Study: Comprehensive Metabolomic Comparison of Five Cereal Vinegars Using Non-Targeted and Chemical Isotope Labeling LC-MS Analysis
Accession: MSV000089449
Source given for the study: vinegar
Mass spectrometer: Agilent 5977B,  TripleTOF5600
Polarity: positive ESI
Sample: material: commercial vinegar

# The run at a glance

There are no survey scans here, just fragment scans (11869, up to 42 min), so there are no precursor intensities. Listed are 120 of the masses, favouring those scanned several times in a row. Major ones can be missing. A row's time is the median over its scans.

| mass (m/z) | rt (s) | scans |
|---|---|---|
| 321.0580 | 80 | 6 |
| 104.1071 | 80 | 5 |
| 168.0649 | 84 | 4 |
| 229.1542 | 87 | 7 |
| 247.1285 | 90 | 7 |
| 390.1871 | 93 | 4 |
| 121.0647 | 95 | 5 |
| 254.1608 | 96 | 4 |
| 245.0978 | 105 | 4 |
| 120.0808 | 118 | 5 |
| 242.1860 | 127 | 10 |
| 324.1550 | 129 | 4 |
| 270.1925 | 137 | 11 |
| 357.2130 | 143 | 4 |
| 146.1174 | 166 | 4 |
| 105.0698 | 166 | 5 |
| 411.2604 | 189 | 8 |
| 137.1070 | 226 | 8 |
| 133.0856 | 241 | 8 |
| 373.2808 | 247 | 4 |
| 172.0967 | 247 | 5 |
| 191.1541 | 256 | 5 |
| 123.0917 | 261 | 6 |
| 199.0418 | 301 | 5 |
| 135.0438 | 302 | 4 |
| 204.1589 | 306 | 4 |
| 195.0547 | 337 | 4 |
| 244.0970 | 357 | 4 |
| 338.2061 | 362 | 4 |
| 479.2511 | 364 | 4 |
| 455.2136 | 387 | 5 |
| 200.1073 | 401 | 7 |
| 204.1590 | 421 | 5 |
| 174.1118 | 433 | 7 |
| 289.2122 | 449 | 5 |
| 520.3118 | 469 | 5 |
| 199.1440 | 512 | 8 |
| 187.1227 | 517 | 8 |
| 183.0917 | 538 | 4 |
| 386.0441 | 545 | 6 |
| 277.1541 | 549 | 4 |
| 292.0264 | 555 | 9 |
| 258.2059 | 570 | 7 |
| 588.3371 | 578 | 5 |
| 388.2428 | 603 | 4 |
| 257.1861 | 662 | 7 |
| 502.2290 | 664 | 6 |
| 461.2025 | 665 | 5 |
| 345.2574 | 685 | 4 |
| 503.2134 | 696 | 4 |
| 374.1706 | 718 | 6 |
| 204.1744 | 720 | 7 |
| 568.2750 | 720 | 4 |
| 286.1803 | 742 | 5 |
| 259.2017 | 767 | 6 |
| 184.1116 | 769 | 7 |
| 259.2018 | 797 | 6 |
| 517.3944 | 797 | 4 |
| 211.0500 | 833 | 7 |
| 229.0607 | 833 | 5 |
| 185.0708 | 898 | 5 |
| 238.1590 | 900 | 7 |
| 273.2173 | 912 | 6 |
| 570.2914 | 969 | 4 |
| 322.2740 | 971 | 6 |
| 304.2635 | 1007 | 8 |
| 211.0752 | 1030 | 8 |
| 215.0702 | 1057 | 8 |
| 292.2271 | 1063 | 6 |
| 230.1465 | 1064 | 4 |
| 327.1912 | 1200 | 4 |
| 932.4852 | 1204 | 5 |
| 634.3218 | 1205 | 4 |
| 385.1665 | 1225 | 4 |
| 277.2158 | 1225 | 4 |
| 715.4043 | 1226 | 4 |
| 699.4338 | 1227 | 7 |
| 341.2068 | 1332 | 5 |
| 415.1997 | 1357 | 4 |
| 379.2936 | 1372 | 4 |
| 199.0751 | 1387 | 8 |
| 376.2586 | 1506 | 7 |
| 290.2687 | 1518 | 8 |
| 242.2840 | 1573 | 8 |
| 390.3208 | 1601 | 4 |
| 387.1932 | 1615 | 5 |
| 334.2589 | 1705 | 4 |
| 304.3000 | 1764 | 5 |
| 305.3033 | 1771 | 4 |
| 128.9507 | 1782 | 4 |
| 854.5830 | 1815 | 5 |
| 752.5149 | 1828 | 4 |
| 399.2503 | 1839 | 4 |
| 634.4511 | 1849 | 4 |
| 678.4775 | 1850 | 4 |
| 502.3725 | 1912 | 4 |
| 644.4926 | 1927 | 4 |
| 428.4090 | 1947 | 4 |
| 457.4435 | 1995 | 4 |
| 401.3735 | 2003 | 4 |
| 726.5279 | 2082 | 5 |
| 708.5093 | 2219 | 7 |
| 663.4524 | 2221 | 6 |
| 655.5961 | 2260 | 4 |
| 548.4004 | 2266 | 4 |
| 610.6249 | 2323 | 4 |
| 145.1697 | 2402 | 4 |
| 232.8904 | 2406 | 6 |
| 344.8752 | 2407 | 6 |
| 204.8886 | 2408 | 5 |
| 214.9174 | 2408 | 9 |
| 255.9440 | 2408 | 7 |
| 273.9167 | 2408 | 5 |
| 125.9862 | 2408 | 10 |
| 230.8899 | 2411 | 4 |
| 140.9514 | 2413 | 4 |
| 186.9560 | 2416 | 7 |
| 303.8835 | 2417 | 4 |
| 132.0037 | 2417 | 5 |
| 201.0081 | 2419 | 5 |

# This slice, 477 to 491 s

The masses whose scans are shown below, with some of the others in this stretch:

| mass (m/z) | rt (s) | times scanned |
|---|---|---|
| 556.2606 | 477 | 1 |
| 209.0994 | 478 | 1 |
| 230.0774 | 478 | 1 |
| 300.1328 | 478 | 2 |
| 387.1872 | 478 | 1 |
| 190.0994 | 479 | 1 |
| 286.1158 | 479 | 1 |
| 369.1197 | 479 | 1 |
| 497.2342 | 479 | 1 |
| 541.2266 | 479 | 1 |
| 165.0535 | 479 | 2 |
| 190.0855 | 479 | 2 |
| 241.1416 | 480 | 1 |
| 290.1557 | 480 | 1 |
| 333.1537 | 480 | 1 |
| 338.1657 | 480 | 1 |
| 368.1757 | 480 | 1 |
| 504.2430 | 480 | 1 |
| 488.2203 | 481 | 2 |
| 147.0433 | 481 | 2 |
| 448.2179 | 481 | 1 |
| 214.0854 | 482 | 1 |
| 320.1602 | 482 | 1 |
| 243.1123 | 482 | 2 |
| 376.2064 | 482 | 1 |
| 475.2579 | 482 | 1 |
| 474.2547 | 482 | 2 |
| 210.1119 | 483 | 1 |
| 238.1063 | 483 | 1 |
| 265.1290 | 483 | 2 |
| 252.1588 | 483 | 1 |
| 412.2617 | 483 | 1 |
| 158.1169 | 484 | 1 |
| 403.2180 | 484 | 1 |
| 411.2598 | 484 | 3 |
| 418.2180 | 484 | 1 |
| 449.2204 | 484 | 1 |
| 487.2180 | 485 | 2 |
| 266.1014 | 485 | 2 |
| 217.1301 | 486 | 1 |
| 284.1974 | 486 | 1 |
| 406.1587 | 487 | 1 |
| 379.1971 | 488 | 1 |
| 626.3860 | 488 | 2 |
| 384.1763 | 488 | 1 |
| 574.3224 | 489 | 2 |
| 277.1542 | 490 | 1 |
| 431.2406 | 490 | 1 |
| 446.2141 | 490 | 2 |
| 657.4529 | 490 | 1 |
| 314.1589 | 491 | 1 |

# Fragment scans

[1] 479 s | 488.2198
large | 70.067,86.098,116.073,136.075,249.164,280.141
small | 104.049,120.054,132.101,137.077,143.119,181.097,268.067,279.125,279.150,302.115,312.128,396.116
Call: Likely formula C24H30N4O7 ([M+H]+, ion C24H31N4O7+). The selected precursor is its M+1 isotope peak.

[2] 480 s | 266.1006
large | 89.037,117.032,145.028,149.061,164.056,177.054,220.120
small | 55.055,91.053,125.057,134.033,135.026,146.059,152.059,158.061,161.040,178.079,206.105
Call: Likely formula C13H15NO5 ([M+H]+, ion C13H16NO5+).
Peak formulas, by exact mass:
  55.055 C4H7+
  91.053 C7H7+
  117.032 C8H5O+
  145.028 C9H5O2+
  149.061 C9H9O2+
  158.061 C10H8NO+
  164.056 C5H10NO5+
  177.054 C10H9O3+

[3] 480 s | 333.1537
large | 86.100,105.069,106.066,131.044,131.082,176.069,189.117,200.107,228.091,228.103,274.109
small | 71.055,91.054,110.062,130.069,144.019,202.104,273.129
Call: By mass alone: 106.066 C7H8N+, 91.054 C7H7+. Possible markers: 91.054 (benzyl or tropylium).

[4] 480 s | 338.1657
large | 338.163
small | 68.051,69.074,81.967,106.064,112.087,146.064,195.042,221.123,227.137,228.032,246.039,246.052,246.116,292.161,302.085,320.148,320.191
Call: Precursor loses CH2O2 to 292.161. By mass alone: 68.051 C4H6N+.

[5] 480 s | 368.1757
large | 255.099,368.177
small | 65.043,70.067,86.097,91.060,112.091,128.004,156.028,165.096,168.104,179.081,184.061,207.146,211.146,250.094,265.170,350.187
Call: Best ion formula, uncertain: C15H27N3NaO6+. This ion alone may not settle the call.
Peak formulas, by exact mass:
  86.097 C5H12N+
  156.028 C4H7NNaO4+
  179.081 C9H11N2O2+
  184.061 C8H10NO4+
  207.146 C10H20N2NaO+
  368.177 precursor

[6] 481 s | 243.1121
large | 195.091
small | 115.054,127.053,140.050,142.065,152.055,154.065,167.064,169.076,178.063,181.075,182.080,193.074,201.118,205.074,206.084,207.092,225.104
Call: Likely formula C14H14N2O2 ([M+H]+, ion C14H15N2O2+). Class: Harmala alkaloids.
Chance of each structure for C14H14N2O2 [M+H]+:
  Fusarindole C, OCCC(O)c1nccc2c1[nH]c1ccccc12 49%
  Cordysinin E, OCC(O)Cc1nccc2c1[nH]c1ccccc12 6%
  not listed 45%
Peak formulas, by exact mass:
  115.054 C9H7+
  140.050 C10H6N+
  154.065 C11H8N+
  181.075 C12H9N2+
  195.091 C13H11N2+
  207.092 C14H11N2+
  225.104 C14H13N2O+

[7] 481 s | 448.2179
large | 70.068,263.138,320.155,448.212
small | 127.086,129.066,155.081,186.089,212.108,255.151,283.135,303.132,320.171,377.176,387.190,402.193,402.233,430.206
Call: Likely formula C21H29N5O6 ([M+H]+, ion C21H30N5O6+). Class: Polypeptides.
Chance of each structure for C21H29N5O6 [M+H]+:
  CC(N)C(=O)NCC(=O)NCC(=O)N1CCCC1C(=O)NC(Cc1ccccc1)C(=O)O (in silico) 16%
  not listed 84%
Peak formulas, by exact mass:
  127.086 C6H11N2O+
  129.066 C5H9N2O2+
  155.081 C7H11N2O2+
  212.108 C14H14NO+
  255.151 C16H19N2O+
  283.135 C18H19O3+
  320.155 C11H22N5O6+
  320.171 C15H22N5O3+
  430.206 C21H28N5O5+

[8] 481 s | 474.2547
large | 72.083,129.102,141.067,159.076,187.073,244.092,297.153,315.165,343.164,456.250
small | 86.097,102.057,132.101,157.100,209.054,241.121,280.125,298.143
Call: Likely formula C20H35N5O8 ([M+H]+, ion C20H36N5O8+).
Peak formulas, by exact mass:
  86.097 C5H12N+
  129.102 C6H13N2O+
  141.067 C6H9N2O2+
  157.100 C12H13+
  159.076 C6H11N2O3+
  187.073 C7H11N2O4+
  241.121 C16H17O2+
  244.092 C9H14N3O5+
  280.125 C8H18N5O6+
  298.143 C18H20NO3+
  315.165 C13H23N4O5+
  343.164 C19H23N2O4+

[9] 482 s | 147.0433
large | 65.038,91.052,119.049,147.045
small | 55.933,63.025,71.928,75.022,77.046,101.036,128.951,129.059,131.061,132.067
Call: Precursor loses CO to 119.049. By mass alone: 65.038 C5H5+.

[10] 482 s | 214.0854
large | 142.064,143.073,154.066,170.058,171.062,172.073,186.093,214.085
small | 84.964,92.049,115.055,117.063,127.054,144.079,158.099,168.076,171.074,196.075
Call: Likely formula C13H11NO2 ([M+H]+, ion C13H12NO2+).

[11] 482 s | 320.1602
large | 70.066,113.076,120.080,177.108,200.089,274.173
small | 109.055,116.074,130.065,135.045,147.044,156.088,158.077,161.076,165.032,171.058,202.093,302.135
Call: By mass alone: 130.065 C9H8N+, 70.066 C4H8N+. Possible markers: 70.066 (proline immonium).

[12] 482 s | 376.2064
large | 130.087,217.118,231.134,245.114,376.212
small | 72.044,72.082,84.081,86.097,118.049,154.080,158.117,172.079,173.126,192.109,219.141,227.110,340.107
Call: Precursor loses C8H13NO5 to 173.126. By mass alone: 130.087 C6H12NO2+, 118.049 C4H8NO3+, 86.097 C5H12N+, 84.081 C5H10N+, 72.082 C4H10N+, 72.044 C3H6NO+. Possible markers: 86.097 (leucine or isoleucine immonium), 84.081 (lysine or pipecolate immonium). Tentative formulas, best first: C18H35NO3PS+, score 0.25; C16H30N3O7+, score 0.12.

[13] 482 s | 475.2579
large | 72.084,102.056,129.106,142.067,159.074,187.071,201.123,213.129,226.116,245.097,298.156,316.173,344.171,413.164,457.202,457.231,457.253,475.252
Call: Likely formula C20H35N5O8 ([M+H]+, ion C20H36N5O8+). The selected precursor is its M+1 isotope peak.

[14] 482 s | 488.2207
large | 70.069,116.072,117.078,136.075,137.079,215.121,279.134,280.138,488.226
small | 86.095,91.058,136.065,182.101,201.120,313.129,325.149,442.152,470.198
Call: Likely formula C24H30N4O7 ([M+H]+, ion C24H31N4O7+). The selected precursor is its M+1 isotope peak.

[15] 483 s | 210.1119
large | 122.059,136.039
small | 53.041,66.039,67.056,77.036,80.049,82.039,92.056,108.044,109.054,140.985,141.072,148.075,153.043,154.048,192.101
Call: Precursor loses H2O to 192.101. Tentative formulas, best first: C11H16NO3+, score 0.93. The first would be C11H15NO3 as [M+H]+. If C11H16NO3+: assigned ions: 192.101 C11H14NO2+, 136.039 C7H6NO2+, 122.059 C7H8NO+, 108.044 C6H6NO+, 80.049 C5H6N+. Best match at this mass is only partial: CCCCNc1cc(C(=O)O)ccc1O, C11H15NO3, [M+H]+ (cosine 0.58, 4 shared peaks).

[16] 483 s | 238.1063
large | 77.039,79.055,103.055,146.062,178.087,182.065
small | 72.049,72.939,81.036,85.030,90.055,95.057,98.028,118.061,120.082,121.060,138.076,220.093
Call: Likely formula C12H15NO4 ([M+H]+, ion C12H16NO4+).
Peak formulas, by exact mass:
  77.039 C6H5+
  79.055 C6H7+
  85.030 C4H5O2+
  90.055 C3H8NO2+
  103.055 C8H7+
  120.082 C8H10N+
  138.076 C4H12NO4+
  178.087 C10H12NO2+

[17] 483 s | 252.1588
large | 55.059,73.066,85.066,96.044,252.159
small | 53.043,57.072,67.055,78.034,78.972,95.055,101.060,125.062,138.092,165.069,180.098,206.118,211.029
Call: Precursor loses C2H6O to 206.118. By mass alone: 85.066 C5H9O+, 78.034 C5H4N+, 67.055 C5H7+.

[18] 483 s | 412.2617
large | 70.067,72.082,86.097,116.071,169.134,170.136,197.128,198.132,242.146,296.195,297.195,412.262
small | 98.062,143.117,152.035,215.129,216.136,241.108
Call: Likely formula C20H34N4O5 ([M+H]+, ion C20H35N4O5+). Class: Polypeptides. The selected precursor is its M+1 isotope peak.

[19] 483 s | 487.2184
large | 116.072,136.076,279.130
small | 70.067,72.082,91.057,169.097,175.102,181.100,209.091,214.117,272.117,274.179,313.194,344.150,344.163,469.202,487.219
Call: Likely formula C24H30N4O7 ([M+H]+, ion C24H31N4O7+). Class: Polypeptides.
Chance of each structure for C24H30N4O7 [M+H]+:
  O=C1CCC(C(=O)N2CCCC2C(=O)NC(Cc2ccc(O)cc2)C(=O)N2CCCC2C(=O)O)N1 (in silico) 14%
  not listed 86%
Peak formulas, by exact mass:
  72.082 C4H10N+
  136.076 C8H10NO+
  169.097 C8H13N2O2+
  209.091 C10H13N2O3+
  274.179 C17H24NO2+
  279.130 C9H19N4O6+
  313.194 C19H25N2O2+
  344.150 C19H22NO5+
  487.219 precursor

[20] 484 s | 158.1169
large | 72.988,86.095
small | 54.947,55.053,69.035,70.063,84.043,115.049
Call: The ion is C8H16NO2+. Some main peaks are unassigned, so the spectrum may be mixed.

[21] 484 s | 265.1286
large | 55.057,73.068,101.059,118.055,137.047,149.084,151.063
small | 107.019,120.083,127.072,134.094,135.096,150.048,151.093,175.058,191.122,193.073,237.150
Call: Unassigned.

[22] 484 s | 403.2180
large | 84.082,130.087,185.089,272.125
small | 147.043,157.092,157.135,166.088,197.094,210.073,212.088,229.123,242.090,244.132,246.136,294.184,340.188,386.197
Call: By mass alone: 130.087 C6H12NO2+. Tentative formulas, best first: C17H31N4O7+, score 0.09.

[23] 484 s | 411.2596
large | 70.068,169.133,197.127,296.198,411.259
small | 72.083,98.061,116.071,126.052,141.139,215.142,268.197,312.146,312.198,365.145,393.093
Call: Likely formula C20H34N4O5 ([M+H]+, ion C20H35N4O5+). Class: Polypeptides.
Chance of each structure for C20H34N4O5 [M+H]+:
  CC(C)C(N)C(=O)N1CCCC1C(=O)NC(C(=O)N1CCCC1C(=O)O)C(C)C (in silico) 21%
  Pro-Val-Val-Pro, CC(C)C(NC(=O)C1CCCN1)C(=O)NC(C(=O)N1CCCC1C(=O)O)C(C)C 4%
  not listed 75%
Peak formulas, by exact mass:
  98.061 C5H8NO+
  116.071 C5H10NO2+
  169.133 C9H17N2O+
  197.127 C10H17N2O2+
  296.198 C15H26N3O3+
  411.259 precursor

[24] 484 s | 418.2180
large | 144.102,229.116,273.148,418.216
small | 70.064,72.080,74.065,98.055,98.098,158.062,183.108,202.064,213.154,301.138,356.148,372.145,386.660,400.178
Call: By mass alone: 98.098 C6H12N+, 72.080 C4H10N+, 70.064 C4H8N+.

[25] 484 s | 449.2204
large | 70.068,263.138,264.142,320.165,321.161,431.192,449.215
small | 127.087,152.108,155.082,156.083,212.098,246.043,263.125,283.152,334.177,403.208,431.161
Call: Likely formula C21H29N5O6 ([M+H]+, ion C21H30N5O6+). Class: Polypeptides. The selected precursor is its M+1 isotope peak.

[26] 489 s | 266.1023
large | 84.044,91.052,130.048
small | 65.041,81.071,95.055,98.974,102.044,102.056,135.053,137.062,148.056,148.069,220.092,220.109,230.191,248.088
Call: Best ion formula, uncertain: C13H16NO5+. This scan alone may not settle the call. Some main peaks are unassigned, so the spectrum may be mixed.

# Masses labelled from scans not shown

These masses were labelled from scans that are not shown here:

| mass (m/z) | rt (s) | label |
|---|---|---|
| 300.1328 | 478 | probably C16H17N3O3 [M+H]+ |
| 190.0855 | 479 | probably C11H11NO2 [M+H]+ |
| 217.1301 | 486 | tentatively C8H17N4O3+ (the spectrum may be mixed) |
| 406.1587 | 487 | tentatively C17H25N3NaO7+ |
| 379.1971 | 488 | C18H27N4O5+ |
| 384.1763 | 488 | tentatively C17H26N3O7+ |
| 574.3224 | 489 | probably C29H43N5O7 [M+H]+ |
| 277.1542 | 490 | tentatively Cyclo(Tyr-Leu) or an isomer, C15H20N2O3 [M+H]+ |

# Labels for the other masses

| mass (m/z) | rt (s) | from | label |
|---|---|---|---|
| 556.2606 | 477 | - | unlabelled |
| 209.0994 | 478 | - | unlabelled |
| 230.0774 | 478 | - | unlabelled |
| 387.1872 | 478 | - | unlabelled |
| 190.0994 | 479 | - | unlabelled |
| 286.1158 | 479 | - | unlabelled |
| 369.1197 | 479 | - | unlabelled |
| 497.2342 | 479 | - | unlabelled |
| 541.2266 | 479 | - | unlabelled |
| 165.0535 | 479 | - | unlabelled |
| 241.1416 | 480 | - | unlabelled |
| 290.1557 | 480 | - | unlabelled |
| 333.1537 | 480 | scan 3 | unlabelled |
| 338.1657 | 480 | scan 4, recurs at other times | unlabelled (perhaps background, or a peak's tail) |
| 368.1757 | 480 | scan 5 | tentatively C15H27N3NaO6+ |
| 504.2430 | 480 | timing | probably [M+NH4]+ of the molecule that gives 487.2180 (C24H30N4O7) |
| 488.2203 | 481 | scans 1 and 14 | perhaps an isotope peak of C24H31N4O7+ |
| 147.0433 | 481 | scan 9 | unlabelled |
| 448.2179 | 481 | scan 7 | probably C21H29N5O6 [M+H]+ |
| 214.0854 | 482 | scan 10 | probably C13H11NO2 [M+H]+ |
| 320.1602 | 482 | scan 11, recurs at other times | unlabelled (perhaps background, or a peak's tail) |
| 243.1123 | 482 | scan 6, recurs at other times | probably C14H14N2O2 [M+H]+ (perhaps background, or a peak's tail) |
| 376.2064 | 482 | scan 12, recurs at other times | unlabelled (perhaps background, or a peak's tail) |
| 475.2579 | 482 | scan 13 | perhaps an isotope peak of C20H36N5O8+ |
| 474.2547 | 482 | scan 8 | probably C20H35N5O8 [M+H]+ |
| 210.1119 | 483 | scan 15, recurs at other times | unlabelled (perhaps background, or a peak's tail) |
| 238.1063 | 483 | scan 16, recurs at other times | probably C12H15NO4 [M+H]+ (perhaps background, or a peak's tail) |
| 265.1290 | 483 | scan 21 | unlabelled |
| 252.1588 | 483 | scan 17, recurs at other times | unlabelled (perhaps background, or a peak's tail) |
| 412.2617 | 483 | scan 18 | perhaps an isotope peak of C20H35N4O5+ |
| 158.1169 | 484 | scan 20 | probably C8H16NO2+ (the spectrum may be mixed) |
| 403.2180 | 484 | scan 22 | unlabelled |
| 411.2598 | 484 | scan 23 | probably C20H34N4O5 [M+H]+ |
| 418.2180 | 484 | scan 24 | unlabelled |
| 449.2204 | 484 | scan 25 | perhaps an isotope peak of C21H30N5O6+ |
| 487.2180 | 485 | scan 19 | probably C24H30N4O7 [M+H]+ |
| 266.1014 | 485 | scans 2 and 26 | probably C13H15NO5 [M+H]+ |
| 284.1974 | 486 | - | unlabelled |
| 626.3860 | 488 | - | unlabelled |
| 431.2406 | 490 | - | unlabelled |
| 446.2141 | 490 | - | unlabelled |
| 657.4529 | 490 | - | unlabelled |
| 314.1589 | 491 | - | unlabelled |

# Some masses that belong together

- At 485 s, 2 masses probably come from one molecule, C24H30N4O7: 487.2180 [M+H]+ and 504.2430 [M+NH4]+.